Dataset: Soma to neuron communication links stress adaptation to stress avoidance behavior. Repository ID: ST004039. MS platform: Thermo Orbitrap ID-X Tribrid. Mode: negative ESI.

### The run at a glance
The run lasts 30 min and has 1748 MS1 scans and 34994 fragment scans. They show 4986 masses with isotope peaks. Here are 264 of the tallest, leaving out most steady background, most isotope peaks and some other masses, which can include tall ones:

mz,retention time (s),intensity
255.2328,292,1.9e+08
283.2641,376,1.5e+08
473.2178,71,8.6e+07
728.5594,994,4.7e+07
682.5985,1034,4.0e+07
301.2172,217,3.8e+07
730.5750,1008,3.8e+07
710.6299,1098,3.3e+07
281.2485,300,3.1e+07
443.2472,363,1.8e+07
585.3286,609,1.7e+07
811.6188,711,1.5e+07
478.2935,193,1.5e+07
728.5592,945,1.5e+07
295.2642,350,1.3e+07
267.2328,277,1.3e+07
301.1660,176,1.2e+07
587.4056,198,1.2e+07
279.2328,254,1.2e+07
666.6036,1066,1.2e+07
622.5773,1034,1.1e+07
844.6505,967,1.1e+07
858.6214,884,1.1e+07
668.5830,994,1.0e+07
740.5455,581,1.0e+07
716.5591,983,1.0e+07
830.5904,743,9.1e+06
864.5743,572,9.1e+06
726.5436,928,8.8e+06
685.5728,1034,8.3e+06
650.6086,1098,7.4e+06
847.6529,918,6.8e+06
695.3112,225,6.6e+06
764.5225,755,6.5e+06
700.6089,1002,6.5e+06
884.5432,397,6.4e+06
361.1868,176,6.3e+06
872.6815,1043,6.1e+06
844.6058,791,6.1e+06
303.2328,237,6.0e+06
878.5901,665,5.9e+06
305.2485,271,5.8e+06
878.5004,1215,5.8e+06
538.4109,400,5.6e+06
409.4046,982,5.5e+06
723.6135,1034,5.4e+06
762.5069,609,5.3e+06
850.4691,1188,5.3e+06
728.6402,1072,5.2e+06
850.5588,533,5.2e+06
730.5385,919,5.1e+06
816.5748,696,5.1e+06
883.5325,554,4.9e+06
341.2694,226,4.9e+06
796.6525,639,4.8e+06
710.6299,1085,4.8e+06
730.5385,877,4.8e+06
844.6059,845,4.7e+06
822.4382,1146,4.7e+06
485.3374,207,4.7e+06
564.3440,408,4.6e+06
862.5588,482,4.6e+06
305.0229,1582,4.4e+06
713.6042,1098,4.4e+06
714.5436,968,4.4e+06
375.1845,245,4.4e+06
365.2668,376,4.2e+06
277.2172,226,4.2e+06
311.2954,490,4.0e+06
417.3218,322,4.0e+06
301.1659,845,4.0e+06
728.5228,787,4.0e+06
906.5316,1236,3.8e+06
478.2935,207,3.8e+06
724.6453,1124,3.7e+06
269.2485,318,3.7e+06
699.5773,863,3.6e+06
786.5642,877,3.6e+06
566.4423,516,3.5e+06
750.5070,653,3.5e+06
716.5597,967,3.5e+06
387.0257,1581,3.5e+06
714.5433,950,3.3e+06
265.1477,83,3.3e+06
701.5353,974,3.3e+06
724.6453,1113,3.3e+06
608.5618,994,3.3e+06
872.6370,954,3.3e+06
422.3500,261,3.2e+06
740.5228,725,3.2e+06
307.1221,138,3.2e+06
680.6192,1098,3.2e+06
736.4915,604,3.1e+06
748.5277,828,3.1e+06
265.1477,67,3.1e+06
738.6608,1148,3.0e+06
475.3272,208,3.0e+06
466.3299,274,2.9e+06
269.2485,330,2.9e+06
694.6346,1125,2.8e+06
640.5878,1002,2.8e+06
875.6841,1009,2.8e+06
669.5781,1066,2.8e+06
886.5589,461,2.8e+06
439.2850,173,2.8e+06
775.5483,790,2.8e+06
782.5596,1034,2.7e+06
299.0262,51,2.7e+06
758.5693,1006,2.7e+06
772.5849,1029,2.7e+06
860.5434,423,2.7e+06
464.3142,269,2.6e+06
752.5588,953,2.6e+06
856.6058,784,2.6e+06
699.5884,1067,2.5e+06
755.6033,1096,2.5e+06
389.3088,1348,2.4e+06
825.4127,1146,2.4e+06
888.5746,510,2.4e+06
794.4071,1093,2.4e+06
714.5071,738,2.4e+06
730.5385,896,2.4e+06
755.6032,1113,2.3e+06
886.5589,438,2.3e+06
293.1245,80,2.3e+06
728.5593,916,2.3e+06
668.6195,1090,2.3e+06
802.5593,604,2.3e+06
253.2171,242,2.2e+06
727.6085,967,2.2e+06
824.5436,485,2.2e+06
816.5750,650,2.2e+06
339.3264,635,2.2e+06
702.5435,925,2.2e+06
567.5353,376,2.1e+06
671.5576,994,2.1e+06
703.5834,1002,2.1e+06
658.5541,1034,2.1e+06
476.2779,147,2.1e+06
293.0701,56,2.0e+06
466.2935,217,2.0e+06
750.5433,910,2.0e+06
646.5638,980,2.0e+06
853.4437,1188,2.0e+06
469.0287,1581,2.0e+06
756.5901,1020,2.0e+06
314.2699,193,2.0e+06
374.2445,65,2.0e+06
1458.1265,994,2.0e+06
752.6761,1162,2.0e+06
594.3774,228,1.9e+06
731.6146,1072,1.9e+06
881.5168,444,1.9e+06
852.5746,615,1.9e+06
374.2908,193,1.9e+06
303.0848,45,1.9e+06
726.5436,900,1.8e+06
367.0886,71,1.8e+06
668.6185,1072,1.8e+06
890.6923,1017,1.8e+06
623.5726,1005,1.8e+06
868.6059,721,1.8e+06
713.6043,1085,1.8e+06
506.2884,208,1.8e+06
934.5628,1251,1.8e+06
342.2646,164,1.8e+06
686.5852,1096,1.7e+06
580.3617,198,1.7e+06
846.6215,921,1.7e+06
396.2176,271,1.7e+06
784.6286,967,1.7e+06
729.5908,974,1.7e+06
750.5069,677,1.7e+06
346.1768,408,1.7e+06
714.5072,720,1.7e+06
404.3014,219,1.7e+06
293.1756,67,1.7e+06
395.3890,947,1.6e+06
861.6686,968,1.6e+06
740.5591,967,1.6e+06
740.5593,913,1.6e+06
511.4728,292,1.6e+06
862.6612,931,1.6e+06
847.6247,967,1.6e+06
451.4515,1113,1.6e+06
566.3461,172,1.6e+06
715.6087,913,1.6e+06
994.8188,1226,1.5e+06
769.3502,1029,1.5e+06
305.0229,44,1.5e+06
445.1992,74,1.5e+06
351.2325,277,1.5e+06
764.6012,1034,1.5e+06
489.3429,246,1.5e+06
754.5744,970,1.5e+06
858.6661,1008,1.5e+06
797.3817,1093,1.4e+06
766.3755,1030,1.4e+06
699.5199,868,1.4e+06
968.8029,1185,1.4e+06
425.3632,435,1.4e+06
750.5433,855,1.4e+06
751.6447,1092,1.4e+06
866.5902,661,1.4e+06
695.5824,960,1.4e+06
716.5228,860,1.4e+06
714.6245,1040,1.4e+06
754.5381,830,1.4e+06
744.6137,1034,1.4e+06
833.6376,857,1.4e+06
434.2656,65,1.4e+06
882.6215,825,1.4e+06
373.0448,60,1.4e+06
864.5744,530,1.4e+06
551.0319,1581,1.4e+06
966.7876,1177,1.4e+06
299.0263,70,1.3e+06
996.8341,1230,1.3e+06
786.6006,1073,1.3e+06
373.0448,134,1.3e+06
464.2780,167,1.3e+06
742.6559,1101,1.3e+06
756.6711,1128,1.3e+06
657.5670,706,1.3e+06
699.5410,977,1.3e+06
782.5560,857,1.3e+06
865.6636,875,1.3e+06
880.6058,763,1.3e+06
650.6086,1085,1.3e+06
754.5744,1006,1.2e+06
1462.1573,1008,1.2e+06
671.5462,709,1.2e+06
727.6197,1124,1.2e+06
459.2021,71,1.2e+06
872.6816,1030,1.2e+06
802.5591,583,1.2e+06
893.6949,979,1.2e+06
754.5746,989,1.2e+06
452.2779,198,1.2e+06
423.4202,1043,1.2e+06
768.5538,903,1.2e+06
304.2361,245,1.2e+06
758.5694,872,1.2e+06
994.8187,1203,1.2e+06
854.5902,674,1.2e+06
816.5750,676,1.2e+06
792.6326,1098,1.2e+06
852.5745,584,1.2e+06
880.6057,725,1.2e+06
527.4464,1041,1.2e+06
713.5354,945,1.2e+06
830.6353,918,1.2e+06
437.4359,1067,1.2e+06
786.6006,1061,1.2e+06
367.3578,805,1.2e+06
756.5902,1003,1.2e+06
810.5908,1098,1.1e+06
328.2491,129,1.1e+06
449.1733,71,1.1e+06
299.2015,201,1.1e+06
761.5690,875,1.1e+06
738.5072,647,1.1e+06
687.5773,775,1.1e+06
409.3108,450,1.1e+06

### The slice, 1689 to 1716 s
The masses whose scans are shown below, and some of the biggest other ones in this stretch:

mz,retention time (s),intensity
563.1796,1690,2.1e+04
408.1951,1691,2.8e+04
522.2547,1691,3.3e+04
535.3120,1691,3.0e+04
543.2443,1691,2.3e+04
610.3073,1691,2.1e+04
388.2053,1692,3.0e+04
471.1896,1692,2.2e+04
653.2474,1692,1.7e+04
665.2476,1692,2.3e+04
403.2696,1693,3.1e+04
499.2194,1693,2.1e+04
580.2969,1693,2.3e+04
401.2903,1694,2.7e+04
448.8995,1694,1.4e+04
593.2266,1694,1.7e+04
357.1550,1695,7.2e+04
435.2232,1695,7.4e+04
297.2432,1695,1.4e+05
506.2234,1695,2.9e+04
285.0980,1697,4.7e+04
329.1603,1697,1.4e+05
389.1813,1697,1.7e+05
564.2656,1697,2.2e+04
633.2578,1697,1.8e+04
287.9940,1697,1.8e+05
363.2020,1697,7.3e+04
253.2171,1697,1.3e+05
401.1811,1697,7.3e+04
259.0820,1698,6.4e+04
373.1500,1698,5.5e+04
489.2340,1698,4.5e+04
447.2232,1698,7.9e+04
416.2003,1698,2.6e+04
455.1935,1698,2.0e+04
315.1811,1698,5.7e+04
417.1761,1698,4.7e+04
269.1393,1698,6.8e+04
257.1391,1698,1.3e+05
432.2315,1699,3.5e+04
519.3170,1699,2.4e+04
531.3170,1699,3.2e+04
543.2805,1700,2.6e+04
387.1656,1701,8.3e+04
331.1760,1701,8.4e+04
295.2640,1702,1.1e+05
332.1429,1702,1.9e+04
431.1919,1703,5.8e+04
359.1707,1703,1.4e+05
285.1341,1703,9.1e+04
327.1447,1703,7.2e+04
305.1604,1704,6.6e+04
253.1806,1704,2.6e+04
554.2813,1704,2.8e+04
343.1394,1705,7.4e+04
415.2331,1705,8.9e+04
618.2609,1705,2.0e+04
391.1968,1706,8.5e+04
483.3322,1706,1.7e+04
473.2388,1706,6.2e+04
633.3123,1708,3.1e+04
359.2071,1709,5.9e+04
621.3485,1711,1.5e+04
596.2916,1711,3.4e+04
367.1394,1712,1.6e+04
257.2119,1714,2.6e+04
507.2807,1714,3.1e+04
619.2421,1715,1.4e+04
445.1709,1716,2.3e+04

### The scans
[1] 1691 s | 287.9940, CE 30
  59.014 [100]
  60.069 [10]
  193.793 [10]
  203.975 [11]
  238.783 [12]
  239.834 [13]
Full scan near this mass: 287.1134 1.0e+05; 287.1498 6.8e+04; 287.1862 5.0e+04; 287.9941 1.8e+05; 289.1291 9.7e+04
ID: Tentative formulas, best first: C8H8N3O5P2-, score 0.09.

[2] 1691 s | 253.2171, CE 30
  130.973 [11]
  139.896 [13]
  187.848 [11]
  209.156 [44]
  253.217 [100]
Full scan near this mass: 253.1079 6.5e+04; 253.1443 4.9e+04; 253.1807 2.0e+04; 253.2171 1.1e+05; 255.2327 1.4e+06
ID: Likely formula C16H30O2 ([M-H]-, ion C16H29O2-). Confidence 0.83. The spectrum may be mixed.
Assigned peaks: 209.156: C13H21O2- (C3H8 lost); 253.217: C16H29O2- (precursor)

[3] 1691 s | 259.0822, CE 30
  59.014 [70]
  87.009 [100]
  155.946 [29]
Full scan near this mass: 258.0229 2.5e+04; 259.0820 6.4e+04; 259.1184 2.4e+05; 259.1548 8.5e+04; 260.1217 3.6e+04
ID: Likely formula C11H16O7 ([M-H]-, ion C11H15O7-). Confidence 0.72. The spectrum may be mixed.
Assigned peaks: 59.014: C2H3O2-; 87.009: C3H3O3-

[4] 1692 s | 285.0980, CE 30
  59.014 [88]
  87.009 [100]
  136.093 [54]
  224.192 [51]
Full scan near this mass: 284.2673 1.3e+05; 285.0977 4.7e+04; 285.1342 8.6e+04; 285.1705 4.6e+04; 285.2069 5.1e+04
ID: Ion formula probably C13H17O7-. Confidence 0.64. The spectrum may be mixed.
Assigned peaks: 59.014: C2H3O2-; 87.009: C3H3O3-

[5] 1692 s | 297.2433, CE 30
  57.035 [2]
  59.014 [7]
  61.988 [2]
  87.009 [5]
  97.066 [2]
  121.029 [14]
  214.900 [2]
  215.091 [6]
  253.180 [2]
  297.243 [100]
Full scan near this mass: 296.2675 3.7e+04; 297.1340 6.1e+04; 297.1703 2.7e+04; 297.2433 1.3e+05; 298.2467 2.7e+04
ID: The ion is C18H33O3-. The spectrum may be mixed.

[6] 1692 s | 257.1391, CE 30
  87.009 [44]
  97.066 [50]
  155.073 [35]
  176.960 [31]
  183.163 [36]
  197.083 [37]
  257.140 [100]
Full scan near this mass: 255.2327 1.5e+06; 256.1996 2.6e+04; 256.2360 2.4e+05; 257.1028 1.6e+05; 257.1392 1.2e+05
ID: Ion formula probably C13H21O5-. This scan alone may not settle the call. The spectrum may be mixed.

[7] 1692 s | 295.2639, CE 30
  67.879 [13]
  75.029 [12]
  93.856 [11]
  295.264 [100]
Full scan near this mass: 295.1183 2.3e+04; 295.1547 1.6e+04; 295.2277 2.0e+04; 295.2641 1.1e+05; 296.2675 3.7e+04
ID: Ion formula probably C19H35O2-. This scan alone may not settle the call.

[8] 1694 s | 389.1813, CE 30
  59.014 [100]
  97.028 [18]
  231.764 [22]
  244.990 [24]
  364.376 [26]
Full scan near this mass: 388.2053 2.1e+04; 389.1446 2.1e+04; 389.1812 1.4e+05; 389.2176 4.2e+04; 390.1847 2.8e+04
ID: Ion formula probably C18H29O9-. Confidence 0.68.
Assigned peaks: 59.014: C2H3O2-

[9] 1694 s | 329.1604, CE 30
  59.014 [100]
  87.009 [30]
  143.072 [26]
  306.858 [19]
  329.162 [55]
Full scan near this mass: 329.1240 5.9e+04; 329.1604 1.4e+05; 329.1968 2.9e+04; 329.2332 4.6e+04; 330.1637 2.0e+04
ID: The ion is C16H25O7-. This scan alone may not settle the call. Confidence 0.92. The spectrum may be mixed.
Assigned peaks: 59.014: C2H3O2-; 87.009: C3H3O3-; 143.072: C7H11O3-; 329.162: C16H25O7- (precursor)

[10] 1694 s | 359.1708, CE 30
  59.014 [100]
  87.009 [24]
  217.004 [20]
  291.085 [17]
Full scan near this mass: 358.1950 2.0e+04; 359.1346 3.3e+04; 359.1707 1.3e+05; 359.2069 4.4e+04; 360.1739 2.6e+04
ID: Ion formula probably C17H27O8-. Confidence 0.85.
Assigned peaks: 59.014: C2H3O2-; 87.009: C3H3O3-

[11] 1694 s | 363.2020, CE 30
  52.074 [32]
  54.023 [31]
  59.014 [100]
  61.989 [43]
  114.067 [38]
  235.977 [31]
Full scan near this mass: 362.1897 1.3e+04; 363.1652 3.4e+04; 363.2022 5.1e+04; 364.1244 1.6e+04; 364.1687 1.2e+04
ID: Ion formula probably C17H31O8-. This scan alone may not settle the call. Much of the strong signal is not assigned to this ion. The spectrum may be mixed.

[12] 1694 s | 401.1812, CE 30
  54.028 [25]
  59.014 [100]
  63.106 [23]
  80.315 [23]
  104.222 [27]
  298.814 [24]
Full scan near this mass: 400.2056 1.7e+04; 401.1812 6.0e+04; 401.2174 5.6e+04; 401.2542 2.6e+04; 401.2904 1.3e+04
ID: Ion formula probably C19H29O9-. Much of the strong signal is not assigned to this ion. The spectrum may be mixed.

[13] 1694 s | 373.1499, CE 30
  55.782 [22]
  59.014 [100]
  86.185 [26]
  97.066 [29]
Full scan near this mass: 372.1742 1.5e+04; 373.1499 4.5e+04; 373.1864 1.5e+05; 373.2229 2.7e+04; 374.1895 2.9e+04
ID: The ion is C17H25O9-. Confidence 0.95. The spectrum may be mixed.
Assigned peaks: 59.014: C2H3O2-; 97.066: C6H9O-

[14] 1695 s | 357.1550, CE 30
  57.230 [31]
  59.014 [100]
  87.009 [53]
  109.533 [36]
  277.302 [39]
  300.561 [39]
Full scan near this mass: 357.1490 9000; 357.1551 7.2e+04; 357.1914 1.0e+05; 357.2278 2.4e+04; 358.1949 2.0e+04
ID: The ion is C17H25O8-. Confidence 0.90. The spectrum may be mixed.
Assigned peaks: 59.014: C2H3O2-; 87.009: C3H3O3-

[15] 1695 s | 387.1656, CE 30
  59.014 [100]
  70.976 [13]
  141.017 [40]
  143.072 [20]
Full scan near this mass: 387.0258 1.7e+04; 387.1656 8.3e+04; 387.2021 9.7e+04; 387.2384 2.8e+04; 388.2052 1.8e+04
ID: Ion formula probably C18H27O9-. Confidence 0.78. The spectrum may be mixed.
Assigned peaks: 59.014: C2H3O2-; 143.072: C7H11O3-

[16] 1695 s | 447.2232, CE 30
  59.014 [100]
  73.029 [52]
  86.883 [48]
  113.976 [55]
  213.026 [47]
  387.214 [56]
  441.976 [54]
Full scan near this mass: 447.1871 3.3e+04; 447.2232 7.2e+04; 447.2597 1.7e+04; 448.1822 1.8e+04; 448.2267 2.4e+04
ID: Ion formula probably C21H35O10-. Much of the strong signal is not assigned to this ion. The spectrum may be mixed.

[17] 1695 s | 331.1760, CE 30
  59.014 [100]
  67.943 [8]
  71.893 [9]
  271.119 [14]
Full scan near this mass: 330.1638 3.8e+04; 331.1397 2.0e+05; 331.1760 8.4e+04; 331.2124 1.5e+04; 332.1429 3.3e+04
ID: Ion formula probably C16H27O7-. Confidence 0.85. The spectrum may be mixed.
Assigned peaks: 59.014: C2H3O2-; 271.119: C13H19O6- (C3H8O lost)

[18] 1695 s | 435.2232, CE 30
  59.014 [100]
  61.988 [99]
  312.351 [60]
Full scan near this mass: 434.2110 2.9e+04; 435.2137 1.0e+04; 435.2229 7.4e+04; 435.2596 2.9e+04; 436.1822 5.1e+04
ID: Ion formula probably C20H35O10-. This scan alone may not settle the call. Much of the strong signal is not assigned to this ion.

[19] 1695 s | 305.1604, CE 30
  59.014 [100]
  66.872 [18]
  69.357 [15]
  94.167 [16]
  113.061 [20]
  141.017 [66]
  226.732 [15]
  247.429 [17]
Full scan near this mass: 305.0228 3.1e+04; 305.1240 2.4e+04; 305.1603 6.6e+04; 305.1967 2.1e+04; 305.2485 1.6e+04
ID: Ion formula probably C14H25O7-. This scan alone may not settle the call. Much of the strong signal is not assigned to this ion. The spectrum may be mixed.

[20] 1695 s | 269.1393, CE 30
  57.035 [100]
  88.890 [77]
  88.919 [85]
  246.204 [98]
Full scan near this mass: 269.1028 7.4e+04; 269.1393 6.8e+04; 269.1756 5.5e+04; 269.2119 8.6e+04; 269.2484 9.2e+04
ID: Ion formula probably C14H21O5-. This scan alone may not settle the call. The spectrum may be mixed.

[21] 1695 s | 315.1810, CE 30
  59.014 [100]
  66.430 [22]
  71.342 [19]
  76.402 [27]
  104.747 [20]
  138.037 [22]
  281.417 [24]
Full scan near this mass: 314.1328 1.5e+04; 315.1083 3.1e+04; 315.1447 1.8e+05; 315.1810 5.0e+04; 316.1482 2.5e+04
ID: The ion is C16H27O6-. This scan alone may not settle the call. Much of the strong signal is not assigned to this ion. The spectrum may be mixed.

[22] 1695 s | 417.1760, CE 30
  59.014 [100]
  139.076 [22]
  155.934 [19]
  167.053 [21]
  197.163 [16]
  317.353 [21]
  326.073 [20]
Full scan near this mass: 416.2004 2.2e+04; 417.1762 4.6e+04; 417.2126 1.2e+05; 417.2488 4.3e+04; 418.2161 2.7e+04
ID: The ion is C19H29O10-. This scan alone may not settle the call. Confidence 0.91. The spectrum may be mixed.
Assigned peaks: 59.014: C2H3O2-; 139.076: C8H11O2-

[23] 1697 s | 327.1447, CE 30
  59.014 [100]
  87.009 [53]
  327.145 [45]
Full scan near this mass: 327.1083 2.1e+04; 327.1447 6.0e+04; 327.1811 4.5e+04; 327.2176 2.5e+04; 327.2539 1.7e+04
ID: The ion is C16H23O7-. Another ion of the same compound would help confirm this. Confidence 0.96.
Assigned peaks: 59.014: C2H3O2-; 87.009: C3H3O3-; 327.145: C16H23O7- (precursor)

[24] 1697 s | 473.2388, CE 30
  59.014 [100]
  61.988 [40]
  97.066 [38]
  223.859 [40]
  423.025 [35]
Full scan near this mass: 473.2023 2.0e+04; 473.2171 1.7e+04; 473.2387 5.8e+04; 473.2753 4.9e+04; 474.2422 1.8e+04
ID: Ion formula probably C23H37O10-. Another ion of the same compound would help confirm this. Confidence 0.70. The spectrum may be mixed.
Assigned peaks: 59.014: C2H3O2-; 97.066: C6H9O-

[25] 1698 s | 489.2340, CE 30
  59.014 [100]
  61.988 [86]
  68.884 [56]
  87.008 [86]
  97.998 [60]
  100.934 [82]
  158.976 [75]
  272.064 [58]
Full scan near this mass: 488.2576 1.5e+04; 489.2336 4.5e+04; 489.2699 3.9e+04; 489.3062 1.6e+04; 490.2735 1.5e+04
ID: Ion formula probably C23H37O11-. Another ion of the same compound would help confirm this. Much of the strong signal is not assigned to this ion. The spectrum may be mixed.

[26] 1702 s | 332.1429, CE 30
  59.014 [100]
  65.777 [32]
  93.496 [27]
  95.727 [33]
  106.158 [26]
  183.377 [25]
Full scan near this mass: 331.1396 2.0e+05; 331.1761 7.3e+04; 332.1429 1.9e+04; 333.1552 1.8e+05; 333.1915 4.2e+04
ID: The ion is C15H23O8-. The selected precursor is its M+1 isotope peak.

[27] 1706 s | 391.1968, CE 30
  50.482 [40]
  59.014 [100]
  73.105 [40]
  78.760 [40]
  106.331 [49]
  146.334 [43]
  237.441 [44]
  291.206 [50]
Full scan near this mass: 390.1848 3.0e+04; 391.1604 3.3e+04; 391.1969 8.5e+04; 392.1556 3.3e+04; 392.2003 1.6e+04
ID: Ion formula probably C18H31O9-. Much of the strong signal is not assigned to this ion.

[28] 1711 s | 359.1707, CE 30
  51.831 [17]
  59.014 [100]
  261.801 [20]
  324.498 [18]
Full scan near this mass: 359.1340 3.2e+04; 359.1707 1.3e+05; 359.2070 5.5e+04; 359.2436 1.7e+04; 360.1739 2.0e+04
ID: The ion is C17H27O8-. This scan alone may not settle the call. Confidence 0.96.
Assigned peaks: 59.014: C2H3O2-

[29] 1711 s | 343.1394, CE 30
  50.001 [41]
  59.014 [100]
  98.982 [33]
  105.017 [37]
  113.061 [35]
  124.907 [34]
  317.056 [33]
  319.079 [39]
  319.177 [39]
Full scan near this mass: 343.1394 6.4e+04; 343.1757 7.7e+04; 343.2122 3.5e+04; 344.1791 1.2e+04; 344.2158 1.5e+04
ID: Ion formula probably C16H23O8-. Much of the strong signal is not assigned to this ion. The spectrum may be mixed.

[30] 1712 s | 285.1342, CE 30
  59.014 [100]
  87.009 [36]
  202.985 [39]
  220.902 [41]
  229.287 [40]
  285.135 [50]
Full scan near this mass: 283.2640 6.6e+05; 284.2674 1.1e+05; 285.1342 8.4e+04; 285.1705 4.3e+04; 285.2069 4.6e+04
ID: Ion formula probably C14H21O6-. Confidence 0.50. The spectrum may be mixed.
Assigned peaks: 59.014: C2H3O2-; 87.009: C3H3O3-; 285.135: C14H21O6- (precursor)

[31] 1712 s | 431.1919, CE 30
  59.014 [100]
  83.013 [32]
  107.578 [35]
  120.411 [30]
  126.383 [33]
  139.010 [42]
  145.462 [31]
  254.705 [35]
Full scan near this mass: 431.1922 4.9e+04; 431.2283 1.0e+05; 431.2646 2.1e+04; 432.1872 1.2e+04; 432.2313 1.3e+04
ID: Ion formula probably C20H31O10-. Much of the strong signal is not assigned to this ion. The spectrum may be mixed.

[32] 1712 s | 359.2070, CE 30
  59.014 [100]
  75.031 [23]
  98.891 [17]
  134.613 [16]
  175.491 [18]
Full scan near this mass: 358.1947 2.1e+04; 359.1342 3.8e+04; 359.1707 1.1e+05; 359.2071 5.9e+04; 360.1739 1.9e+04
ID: Ion formula probably C18H31O7-. Confidence 0.82. The spectrum may be mixed.
Assigned peaks: 59.014: C2H3O2-

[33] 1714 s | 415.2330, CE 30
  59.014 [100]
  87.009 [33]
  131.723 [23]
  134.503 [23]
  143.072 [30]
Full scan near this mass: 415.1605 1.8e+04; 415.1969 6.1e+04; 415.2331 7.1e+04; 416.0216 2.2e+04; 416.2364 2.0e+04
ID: The ion is C21H35O8-. Confidence 0.98. The spectrum may be mixed.
Assigned peaks: 59.014: C2H3O2-; 87.009: C3H3O3-; 143.072: C7H11O3-

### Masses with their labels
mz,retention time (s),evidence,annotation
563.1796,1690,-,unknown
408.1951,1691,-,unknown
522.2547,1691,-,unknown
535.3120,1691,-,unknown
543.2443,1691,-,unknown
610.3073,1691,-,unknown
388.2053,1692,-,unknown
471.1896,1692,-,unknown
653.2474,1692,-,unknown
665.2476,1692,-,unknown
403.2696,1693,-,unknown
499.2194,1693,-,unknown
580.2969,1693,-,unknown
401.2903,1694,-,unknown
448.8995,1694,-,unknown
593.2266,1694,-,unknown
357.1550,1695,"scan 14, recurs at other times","C17H25O8- (the spectrum may be mixed) (perhaps background, or a peak's tail)"
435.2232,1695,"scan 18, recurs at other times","tentatively C20H35O10- (the spectrum may be mixed) (perhaps background, or a peak's tail)"
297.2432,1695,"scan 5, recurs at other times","probably C18H33O3- (the spectrum may be mixed) (perhaps background, or a peak's tail)"
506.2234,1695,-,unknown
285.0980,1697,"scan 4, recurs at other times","tentatively C13H17O7- (the spectrum may be mixed) (perhaps background, or a peak's tail)"
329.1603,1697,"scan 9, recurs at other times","probably C16H25O7- (the spectrum may be mixed) (perhaps background, or a peak's tail)"
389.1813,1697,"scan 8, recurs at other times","tentatively C18H29O9- (perhaps background, or a peak's tail)"
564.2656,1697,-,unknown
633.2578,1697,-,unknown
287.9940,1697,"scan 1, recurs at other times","unknown (perhaps background, or a peak's tail)"
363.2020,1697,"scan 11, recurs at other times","tentatively C17H31O8- (the spectrum may be mixed) (perhaps background, or a peak's tail)"
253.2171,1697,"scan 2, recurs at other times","probably C16H30O2 [M-H]- (the spectrum may be mixed) (perhaps background, or a peak's tail)"
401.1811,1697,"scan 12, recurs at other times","tentatively C19H29O9- (the spectrum may be mixed) (perhaps background, or a peak's tail)"
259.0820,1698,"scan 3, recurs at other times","probably C11H16O7 [M-H]- (the spectrum may be mixed) (perhaps background, or a peak's tail)"
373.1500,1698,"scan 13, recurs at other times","C17H25O9- (the spectrum may be mixed) (perhaps background, or a peak's tail)"
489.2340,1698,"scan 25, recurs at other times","tentatively C23H37O11- (the spectrum may be mixed) (perhaps background, or a peak's tail)"
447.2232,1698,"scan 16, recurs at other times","tentatively C21H35O10- (the spectrum may be mixed) (perhaps background, or a peak's tail)"
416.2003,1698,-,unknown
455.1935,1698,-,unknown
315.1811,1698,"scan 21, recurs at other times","probably C16H27O6- (the spectrum may be mixed) (perhaps background, or a peak's tail)"
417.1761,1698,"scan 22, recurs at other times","probably C19H29O10- (the spectrum may be mixed) (perhaps background, or a peak's tail)"
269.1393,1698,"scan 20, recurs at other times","tentatively C14H21O5- (the spectrum may be mixed) (perhaps background, or a peak's tail)"
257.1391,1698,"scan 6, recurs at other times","tentatively C13H21O5- (the spectrum may be mixed) (perhaps background, or a peak's tail)"
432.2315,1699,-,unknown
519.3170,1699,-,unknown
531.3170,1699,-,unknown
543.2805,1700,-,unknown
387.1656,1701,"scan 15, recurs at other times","tentatively C18H27O9- (the spectrum may be mixed) (perhaps background, or a peak's tail)"
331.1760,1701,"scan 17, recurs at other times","tentatively C16H27O7- (the spectrum may be mixed) (perhaps background, or a peak's tail)"
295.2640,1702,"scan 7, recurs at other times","tentatively C19H35O2- (perhaps background, or a peak's tail)"
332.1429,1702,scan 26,perhaps an isotope peak of C15H23O8-
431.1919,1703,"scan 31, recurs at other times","tentatively C20H31O10- (the spectrum may be mixed) (perhaps background, or a peak's tail)"
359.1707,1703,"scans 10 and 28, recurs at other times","tentatively C17H27O8- (perhaps background, or a peak's tail)"
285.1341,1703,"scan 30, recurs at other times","tentatively C14H21O6- (the spectrum may be mixed) (perhaps background, or a peak's tail)"
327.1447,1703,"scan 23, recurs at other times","probably C16H23O7- (perhaps background, or a peak's tail)"
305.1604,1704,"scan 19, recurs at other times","tentatively C14H25O7- (the spectrum may be mixed) (perhaps background, or a peak's tail)"
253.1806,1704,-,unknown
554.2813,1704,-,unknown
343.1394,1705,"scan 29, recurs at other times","tentatively C16H23O8- (the spectrum may be mixed) (perhaps background, or a peak's tail)"
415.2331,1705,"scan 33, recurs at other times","C21H35O8- (the spectrum may be mixed) (perhaps background, or a peak's tail)"
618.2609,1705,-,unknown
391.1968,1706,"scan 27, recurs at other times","tentatively C18H31O9- (the spectrum may be mixed) (perhaps background, or a peak's tail)"
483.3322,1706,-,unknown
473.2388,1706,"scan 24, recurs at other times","tentatively C23H37O10- (the spectrum may be mixed) (perhaps background, or a peak's tail)"
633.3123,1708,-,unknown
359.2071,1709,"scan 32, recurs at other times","tentatively C18H31O7- (the spectrum may be mixed) (perhaps background, or a peak's tail)"
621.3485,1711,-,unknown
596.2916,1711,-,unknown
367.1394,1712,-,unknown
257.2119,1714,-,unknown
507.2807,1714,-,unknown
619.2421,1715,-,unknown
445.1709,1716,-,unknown